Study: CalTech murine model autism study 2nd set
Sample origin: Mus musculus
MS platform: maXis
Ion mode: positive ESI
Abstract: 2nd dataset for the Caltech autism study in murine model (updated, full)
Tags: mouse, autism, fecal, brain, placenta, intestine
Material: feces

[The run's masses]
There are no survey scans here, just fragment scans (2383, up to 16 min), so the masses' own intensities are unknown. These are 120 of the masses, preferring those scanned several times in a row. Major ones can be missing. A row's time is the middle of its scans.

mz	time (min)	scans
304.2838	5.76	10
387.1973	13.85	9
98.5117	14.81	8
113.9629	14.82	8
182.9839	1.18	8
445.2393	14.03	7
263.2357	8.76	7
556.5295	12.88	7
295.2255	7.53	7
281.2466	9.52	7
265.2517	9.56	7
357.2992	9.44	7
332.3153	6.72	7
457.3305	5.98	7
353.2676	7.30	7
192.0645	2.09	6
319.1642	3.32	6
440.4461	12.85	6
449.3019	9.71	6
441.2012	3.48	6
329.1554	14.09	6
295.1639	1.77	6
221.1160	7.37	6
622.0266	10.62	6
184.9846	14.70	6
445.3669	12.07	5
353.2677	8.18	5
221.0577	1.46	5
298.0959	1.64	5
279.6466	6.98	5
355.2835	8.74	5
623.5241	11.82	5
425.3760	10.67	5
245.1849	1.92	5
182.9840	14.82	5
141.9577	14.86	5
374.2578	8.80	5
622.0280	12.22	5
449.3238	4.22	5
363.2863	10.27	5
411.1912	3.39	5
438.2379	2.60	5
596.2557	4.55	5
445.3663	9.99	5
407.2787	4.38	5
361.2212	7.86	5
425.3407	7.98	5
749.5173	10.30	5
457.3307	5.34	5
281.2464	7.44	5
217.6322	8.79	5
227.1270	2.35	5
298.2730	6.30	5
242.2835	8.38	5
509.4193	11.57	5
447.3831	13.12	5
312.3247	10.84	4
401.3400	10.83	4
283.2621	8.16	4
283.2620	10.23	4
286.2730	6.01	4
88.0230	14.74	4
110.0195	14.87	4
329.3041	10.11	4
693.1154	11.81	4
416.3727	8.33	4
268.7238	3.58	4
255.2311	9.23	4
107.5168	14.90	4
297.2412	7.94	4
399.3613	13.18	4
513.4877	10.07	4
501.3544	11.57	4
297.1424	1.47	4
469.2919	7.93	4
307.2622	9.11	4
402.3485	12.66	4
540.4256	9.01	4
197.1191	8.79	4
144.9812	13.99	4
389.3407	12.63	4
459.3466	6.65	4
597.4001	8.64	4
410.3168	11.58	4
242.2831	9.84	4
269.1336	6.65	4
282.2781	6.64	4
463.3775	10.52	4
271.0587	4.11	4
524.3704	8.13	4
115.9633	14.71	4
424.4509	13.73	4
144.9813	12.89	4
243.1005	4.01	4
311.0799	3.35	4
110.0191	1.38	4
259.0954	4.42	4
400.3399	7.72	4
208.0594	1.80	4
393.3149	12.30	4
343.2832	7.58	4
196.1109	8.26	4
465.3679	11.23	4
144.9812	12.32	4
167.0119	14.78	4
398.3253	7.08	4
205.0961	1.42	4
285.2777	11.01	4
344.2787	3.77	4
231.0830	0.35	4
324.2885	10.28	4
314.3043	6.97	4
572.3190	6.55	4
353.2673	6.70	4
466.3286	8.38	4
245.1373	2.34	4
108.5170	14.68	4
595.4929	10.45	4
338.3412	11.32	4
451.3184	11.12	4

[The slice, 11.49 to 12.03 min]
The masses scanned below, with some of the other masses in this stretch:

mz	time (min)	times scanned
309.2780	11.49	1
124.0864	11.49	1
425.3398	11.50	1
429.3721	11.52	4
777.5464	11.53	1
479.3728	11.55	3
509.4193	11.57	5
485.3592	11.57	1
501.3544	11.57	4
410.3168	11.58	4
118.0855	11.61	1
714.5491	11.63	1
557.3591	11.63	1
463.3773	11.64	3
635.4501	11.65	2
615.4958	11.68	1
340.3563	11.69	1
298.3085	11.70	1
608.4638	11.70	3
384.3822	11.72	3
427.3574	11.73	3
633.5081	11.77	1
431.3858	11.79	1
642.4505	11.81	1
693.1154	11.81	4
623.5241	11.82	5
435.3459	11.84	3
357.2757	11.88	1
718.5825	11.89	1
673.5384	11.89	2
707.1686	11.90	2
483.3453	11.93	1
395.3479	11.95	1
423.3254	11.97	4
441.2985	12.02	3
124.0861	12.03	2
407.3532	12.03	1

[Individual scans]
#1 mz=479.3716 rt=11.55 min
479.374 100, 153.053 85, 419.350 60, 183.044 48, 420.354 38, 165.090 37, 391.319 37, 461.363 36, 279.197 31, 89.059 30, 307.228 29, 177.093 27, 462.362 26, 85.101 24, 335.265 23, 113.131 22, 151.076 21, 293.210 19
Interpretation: Ion C29H51O5+, likely [M+H]+ of C29H50O5; structure open. Estimated probability 0.87.
Peak formulas, by exact mass:
  479.374: C29H51O5+ (precursor)
  461.363: C29H49O4+ (H2O lost)
  419.350: C27H47O3+ (C2H4O2 lost)
  391.319: C25H43O3+ (C4H8O2 lost)
  293.210: C18H29O3+
  165.090: C10H13O2+
  153.053: C8H9O3+
  151.076: C9H11O2+
  113.131: C8H17+
  85.101: C6H13+

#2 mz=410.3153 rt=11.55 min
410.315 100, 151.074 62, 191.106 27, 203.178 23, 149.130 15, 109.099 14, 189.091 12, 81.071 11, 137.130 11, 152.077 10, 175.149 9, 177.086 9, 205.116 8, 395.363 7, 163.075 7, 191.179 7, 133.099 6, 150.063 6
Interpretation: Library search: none. No formula scored well.

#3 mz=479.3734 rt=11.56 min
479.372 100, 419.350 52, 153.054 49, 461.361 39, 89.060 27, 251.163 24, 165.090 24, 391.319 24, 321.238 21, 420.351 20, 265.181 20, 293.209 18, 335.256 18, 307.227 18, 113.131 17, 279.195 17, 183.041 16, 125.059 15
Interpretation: Ion C29H51O5+, likely [M+H]+ of C29H50O5; structure open. Estimated probability 0.90.
Peak formulas, by exact mass:
  479.372: C29H51O5+ (precursor)
  461.361: C29H49O4+ (H2O lost)
  419.350: C27H47O3+ (C2H4O2 lost)
  391.319: C25H43O3+ (C4H8O2 lost)
  335.256: C21H35O3+
  307.227: C19H31O3+
  293.209: C18H29O3+
  279.195: C17H27O3+
  251.163: C15H23O3+
  165.090: C10H13O2+
  153.054: C8H9O3+
  125.059: C7H9O2+
  113.131: C8H17+

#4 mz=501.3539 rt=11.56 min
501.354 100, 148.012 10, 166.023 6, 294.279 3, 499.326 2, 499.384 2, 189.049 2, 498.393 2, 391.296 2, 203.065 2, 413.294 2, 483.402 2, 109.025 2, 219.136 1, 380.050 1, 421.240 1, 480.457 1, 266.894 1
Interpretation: Comes out with scan 1, and together they fit one molecule, C29H50O5, as [M+H]+ there and [M+Na]+ here. The ion is then C29H50NaO5+.

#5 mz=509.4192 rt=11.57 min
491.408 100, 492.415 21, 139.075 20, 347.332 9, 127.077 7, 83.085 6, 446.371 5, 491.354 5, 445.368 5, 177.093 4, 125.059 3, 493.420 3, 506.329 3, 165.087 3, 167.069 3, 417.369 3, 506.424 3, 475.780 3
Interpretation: Ion C31H57O5+, likely [M+H]+ of C31H56O5; structure open. Estimated probability 0.74.
Peak formulas, by exact mass:
  491.408: C31H55O4+ (H2O lost)
  445.368: C29H49O3+
  139.075: C8H11O2+
  83.085: C6H11+

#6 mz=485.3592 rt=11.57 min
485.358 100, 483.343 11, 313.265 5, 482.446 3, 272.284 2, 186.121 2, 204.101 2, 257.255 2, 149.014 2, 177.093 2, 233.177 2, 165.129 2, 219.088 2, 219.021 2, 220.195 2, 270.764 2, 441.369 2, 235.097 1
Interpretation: Ion formula probably C29H50NaO4+. This ion alone may not settle the call.

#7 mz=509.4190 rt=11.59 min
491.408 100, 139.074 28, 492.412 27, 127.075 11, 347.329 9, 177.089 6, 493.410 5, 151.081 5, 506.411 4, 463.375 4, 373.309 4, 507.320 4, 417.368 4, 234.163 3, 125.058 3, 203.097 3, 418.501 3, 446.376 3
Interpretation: Ion C31H57O5+, likely [M+H]+ of C31H56O5; structure open. Estimated probability 0.74.
Peak formulas, by exact mass:
  491.408: C31H55O4+ (H2O lost)
  347.329: C24H43O+
  139.074: C8H11O2+
  127.075: C7H11O2+

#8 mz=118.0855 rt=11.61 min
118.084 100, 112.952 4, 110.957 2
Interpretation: Ion formula probably C5H12NO2+. This scan alone may not settle the call.

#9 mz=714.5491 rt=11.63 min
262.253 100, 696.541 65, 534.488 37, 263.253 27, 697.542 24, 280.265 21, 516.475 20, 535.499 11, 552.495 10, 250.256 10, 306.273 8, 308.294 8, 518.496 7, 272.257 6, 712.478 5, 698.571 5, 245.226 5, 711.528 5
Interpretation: Tentatively the lipid HexCer 34:2;O3 (C40H75NO9, [M+H]+). Estimated probability 0.59.
Peak formulas, by exact mass:
  696.541: C40H74NO8+ (H2O lost)
  552.495: C34H66NO4+
  534.488: C34H64NO3+
  516.475: C34H62NO2+
  308.294: C20H38NO+
  272.257: C16H34NO2+
  262.253: C18H32N+
  245.226: C18H29+

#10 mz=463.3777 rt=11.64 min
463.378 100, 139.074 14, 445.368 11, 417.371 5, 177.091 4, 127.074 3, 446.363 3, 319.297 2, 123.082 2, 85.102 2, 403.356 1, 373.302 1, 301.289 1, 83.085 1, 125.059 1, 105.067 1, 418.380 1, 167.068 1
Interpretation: Ion formula C29H51O4+; adduct and structure open. Estimated probability 0.99.
Peak formulas, by exact mass:
  463.378: C29H51O4+ (precursor)
  445.368: C29H49O3+ (H2O lost)
  417.371: C28H49O2+ (CH2O2 lost)
  403.356: C27H47O2+ (C2H4O2 lost)
  319.297: C22H39O+
  301.289: C22H37+
  167.068: C9H11O3+
  139.074: C8H11O2+
  127.074: C7H11O2+
  125.059: C7H9O2+
  83.085: C6H11+

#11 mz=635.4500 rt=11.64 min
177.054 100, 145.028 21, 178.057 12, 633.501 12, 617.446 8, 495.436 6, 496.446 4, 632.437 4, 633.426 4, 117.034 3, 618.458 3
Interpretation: Ion formula probably C37H63O8+. This scan alone may not settle the call. Estimated probability 0.87.
Peak formulas, by exact mass:
  495.436: C31H59O4+
  177.054: C10H9O3+
  145.028: C9H5O2+
Chance of each structure for C37H62O8 [M+H]+:
  COc1cc(C=CC(=O)OCCCCCCCCCCCCCCCCCCCCCCCC(=O)OCC(O)CO)ccc1O 24%
  something else 76%

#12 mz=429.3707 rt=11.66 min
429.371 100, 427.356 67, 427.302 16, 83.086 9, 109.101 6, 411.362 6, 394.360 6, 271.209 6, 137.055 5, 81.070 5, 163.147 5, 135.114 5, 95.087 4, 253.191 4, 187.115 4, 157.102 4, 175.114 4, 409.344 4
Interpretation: Ion formula C29H49O2+; adduct and structure open.

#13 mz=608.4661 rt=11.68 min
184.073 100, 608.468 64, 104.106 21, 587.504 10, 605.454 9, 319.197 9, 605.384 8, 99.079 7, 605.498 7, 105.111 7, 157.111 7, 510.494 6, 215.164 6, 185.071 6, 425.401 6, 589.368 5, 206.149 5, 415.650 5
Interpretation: Level 3: LPC 24:0 | C32H66NO7P | [M+H]+. Branching and the place of the chain on the backbone are not determined.
Peak formulas, by exact mass:
  608.468: C32H67NO7P+ (precursor)
  215.164: C12H23O3+
  184.073: C5H15NO4P+
  104.106: C5H14NO+

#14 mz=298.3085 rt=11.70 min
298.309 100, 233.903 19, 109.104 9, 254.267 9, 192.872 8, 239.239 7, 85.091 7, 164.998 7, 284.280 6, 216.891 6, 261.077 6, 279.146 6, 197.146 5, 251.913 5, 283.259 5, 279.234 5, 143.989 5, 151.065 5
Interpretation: Ion formula probably C19H40NO+. This scan alone may not settle the call.

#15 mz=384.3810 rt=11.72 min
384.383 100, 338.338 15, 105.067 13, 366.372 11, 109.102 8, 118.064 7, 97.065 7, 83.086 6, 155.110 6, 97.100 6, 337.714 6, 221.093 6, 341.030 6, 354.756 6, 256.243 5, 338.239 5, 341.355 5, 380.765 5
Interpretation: Ion formula probably C24H50NO2+.

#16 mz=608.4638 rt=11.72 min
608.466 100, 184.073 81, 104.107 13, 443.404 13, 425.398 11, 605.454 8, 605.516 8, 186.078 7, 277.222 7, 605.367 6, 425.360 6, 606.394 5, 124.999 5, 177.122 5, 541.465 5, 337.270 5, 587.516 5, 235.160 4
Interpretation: lysophosphatidylcholine; LPC 24:0; C32H66NO7P; [M+H]+.
Peak formulas, by exact mass:
  608.466: C32H67NO7P+ (precursor)
  443.404: C27H55O4+
  425.398: C27H53O3+
  425.360: C26H49O4+
  184.073: C5H15NO4P+
  124.999: C2H6O4P+
  104.107: C5H14NO+

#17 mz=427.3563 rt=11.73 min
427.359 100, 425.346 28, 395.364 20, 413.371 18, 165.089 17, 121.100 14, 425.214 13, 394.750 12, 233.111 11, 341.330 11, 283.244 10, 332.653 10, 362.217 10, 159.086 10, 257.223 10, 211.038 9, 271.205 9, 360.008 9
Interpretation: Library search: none. No formula scored well. Low-mass fragments fit 121.100 C9H13+.

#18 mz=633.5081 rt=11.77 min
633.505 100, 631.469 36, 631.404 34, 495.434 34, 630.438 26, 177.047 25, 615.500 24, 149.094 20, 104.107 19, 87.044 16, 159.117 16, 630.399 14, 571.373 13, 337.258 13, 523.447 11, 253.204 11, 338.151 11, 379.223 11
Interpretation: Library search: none. No formula scored well. Low-mass fragments fit 159.117 C12H15+, 104.107 C5H14NO+, 87.044 C4H7O2+. Often a marker: 104.107 (choline); isomers are possible.

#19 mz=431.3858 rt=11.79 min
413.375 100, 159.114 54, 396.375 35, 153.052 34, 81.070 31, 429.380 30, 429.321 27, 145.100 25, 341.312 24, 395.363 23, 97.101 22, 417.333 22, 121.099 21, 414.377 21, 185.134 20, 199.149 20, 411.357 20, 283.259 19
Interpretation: Ion formula probably C29H51O2+. Some main peaks are unassigned, so the spectrum may be mixed.

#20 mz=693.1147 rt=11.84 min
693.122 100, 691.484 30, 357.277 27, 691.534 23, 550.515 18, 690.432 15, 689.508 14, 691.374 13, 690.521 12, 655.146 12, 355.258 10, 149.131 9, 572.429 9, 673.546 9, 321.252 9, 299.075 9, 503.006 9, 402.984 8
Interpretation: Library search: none. No formula scored well. Low-mass fragments fit 149.131 C11H17+.

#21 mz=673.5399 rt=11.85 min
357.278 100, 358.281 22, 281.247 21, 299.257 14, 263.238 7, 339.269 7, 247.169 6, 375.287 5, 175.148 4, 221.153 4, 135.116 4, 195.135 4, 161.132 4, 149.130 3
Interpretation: Ion formula C42H73O6+; adduct and structure open. Estimated probability 0.99. Likely class: Steroids and steroid derivatives.
Peak formulas, by exact mass:
  375.287: C24H39O3+
  357.278: C24H37O2+
  299.257: C18H35O3+
  281.247: C18H33O2+
  247.169: C16H23O2+
  221.153: C14H21O2+
  175.148: C13H19+

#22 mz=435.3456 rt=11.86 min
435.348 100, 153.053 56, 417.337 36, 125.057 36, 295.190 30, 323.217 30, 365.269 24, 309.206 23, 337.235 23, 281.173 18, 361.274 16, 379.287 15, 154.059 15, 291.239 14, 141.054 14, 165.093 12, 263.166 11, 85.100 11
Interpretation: Ion formula probably C27H47O4+. Estimated probability 0.84.
Peak formulas, by exact mass:
  435.348: C27H47O4+ (precursor)
  417.337: C27H45O3+ (H2O lost)
  365.269: C22H37O4+ (C5H10 lost)
  361.274: C23H37O3+ (C4H10O lost)
  337.235: C20H33O4+ (C7H14 lost)
  309.206: C18H29O4+
  295.190: C17H27O4+
  281.173: C16H25O4+
  153.053: C8H9O3+
  141.054: C7H9O3+
  85.100: C6H13+

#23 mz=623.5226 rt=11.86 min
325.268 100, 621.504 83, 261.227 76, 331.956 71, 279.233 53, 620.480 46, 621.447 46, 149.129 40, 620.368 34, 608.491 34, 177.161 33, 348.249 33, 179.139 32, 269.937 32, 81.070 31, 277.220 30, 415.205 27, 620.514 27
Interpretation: Ion formula probably C38H71O6+. This scan alone may not settle the call.

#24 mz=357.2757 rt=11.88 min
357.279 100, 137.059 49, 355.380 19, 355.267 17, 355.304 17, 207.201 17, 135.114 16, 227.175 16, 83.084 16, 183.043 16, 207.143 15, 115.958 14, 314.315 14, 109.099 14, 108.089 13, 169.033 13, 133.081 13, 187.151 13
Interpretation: Ion formula C24H37O2+; adduct and structure open. Possibly formed in the source. Some main peaks are unassigned, so the spectrum may be mixed.

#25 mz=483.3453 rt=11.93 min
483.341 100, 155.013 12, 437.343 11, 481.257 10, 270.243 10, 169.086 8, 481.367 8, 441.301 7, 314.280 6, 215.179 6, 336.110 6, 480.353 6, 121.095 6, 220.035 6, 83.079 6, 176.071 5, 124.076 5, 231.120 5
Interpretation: Ion formula probably C31H47O4+.

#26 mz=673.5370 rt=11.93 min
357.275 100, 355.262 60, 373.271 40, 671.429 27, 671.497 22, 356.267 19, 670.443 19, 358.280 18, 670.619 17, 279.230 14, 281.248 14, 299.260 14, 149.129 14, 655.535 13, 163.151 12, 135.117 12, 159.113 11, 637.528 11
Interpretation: Likely CCCCCCCCC=CCCCCCCCC(=O)OC1CCC2(C)C(C1)CC(O)C1C2CC(O)C2(C)C(C(C)CCC(=O)O)CCC12 or a close isomer (C42H72O6, [M+H]+).

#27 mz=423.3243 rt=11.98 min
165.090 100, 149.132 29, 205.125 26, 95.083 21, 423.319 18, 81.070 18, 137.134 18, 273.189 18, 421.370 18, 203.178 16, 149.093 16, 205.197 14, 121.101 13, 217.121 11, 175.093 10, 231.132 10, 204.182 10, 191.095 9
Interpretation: Ion formula C29H43O2+; adduct and structure open. Estimated probability 0.97. Likely class: Prenol lipids.
Peak formulas, by exact mass:
  217.121: C14H17O2+
  203.178: C15H23+
  165.090: C10H13O2+
  149.132: C11H17+
  121.101: C9H13+
  81.070: C6H9+

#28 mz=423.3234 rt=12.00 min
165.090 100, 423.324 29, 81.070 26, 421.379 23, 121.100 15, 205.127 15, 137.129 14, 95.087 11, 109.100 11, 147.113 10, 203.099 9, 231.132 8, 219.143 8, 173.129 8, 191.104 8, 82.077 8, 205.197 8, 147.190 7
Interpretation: Ion formula probably C29H43O2+. Estimated probability 0.59. Likely class: Prenol lipids.
Peak formulas, by exact mass:
  423.324: C29H43O2+ (precursor)
  165.090: C10H13O2+
  121.100: C9H13+
  81.070: C6H9+
Chance of each structure:
  CC(C)=CCCC(C)=CC=CC(C)=CCCC1(C)CCc2c(C)c(O)c(C)c(C)c2O1 as [M+H]+ 18%
  Vatiquinone, CC(C)=CCCC(C)=CCCC(C)=CCCC(C)(O)CCC1=C(C)C(=O)C(C)=C(C)C1=O as [M+H-H2O]+ 4%
  something else 78%

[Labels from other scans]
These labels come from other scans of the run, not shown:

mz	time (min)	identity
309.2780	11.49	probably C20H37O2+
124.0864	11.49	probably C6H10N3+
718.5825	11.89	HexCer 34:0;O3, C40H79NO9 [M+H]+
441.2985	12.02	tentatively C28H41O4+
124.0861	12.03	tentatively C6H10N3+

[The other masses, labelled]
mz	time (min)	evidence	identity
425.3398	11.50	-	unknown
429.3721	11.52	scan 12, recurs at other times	probably C29H49O2+ (perhaps background, or a peak's tail)
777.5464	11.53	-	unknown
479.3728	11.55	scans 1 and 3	probably C29H50O5 [M+H]+
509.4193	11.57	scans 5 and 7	probably C31H56O5 [M+H]+
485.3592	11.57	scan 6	tentatively C29H50NaO4+
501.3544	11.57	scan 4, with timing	probably [M+Na]+ of the molecule that gives 479.3728 (C29H50O5)
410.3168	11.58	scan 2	unknown
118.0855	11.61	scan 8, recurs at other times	tentatively C5H12NO2+ (perhaps background, or a peak's tail)
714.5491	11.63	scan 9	tentatively HexCer 34:2;O3, C40H75NO9 [M+H]+
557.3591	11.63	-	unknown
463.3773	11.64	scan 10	C29H51O4+
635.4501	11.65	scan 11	tentatively C37H63O8+
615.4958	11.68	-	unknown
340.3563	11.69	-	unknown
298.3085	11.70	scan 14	tentatively C19H40NO+
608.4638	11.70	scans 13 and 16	LPC 24:0, C32H66NO7P [M+H]+
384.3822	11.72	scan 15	tentatively C24H50NO2+
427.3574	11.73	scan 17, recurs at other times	unknown (perhaps background, or a peak's tail)
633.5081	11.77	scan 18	unknown
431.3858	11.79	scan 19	tentatively C29H51O2+ (the spectrum may be mixed)
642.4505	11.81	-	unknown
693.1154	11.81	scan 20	unknown
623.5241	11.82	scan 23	tentatively C38H71O6+
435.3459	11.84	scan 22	tentatively C27H47O4+
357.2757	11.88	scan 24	probably C24H37O2+ (the spectrum may be mixed)
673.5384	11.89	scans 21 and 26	likely CCCCCCCCC=CCCCCCCCC(=O)OC1CCC2(C)C(C1)CC(O)C1C2CC(O)C2(C)C(C(C)CCC(=O)O)CCC12 or an isomer, C42H72O6 [M+H]+
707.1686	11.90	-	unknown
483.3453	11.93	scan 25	tentatively C31H47O4+
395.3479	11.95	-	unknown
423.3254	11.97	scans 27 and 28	C29H43O2+
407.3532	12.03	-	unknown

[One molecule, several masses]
- At 11.55 min, 2 masses probably come from one molecule, C29H50O5: 479.3728 [M+H]+ and 501.3544 [M+Na]+.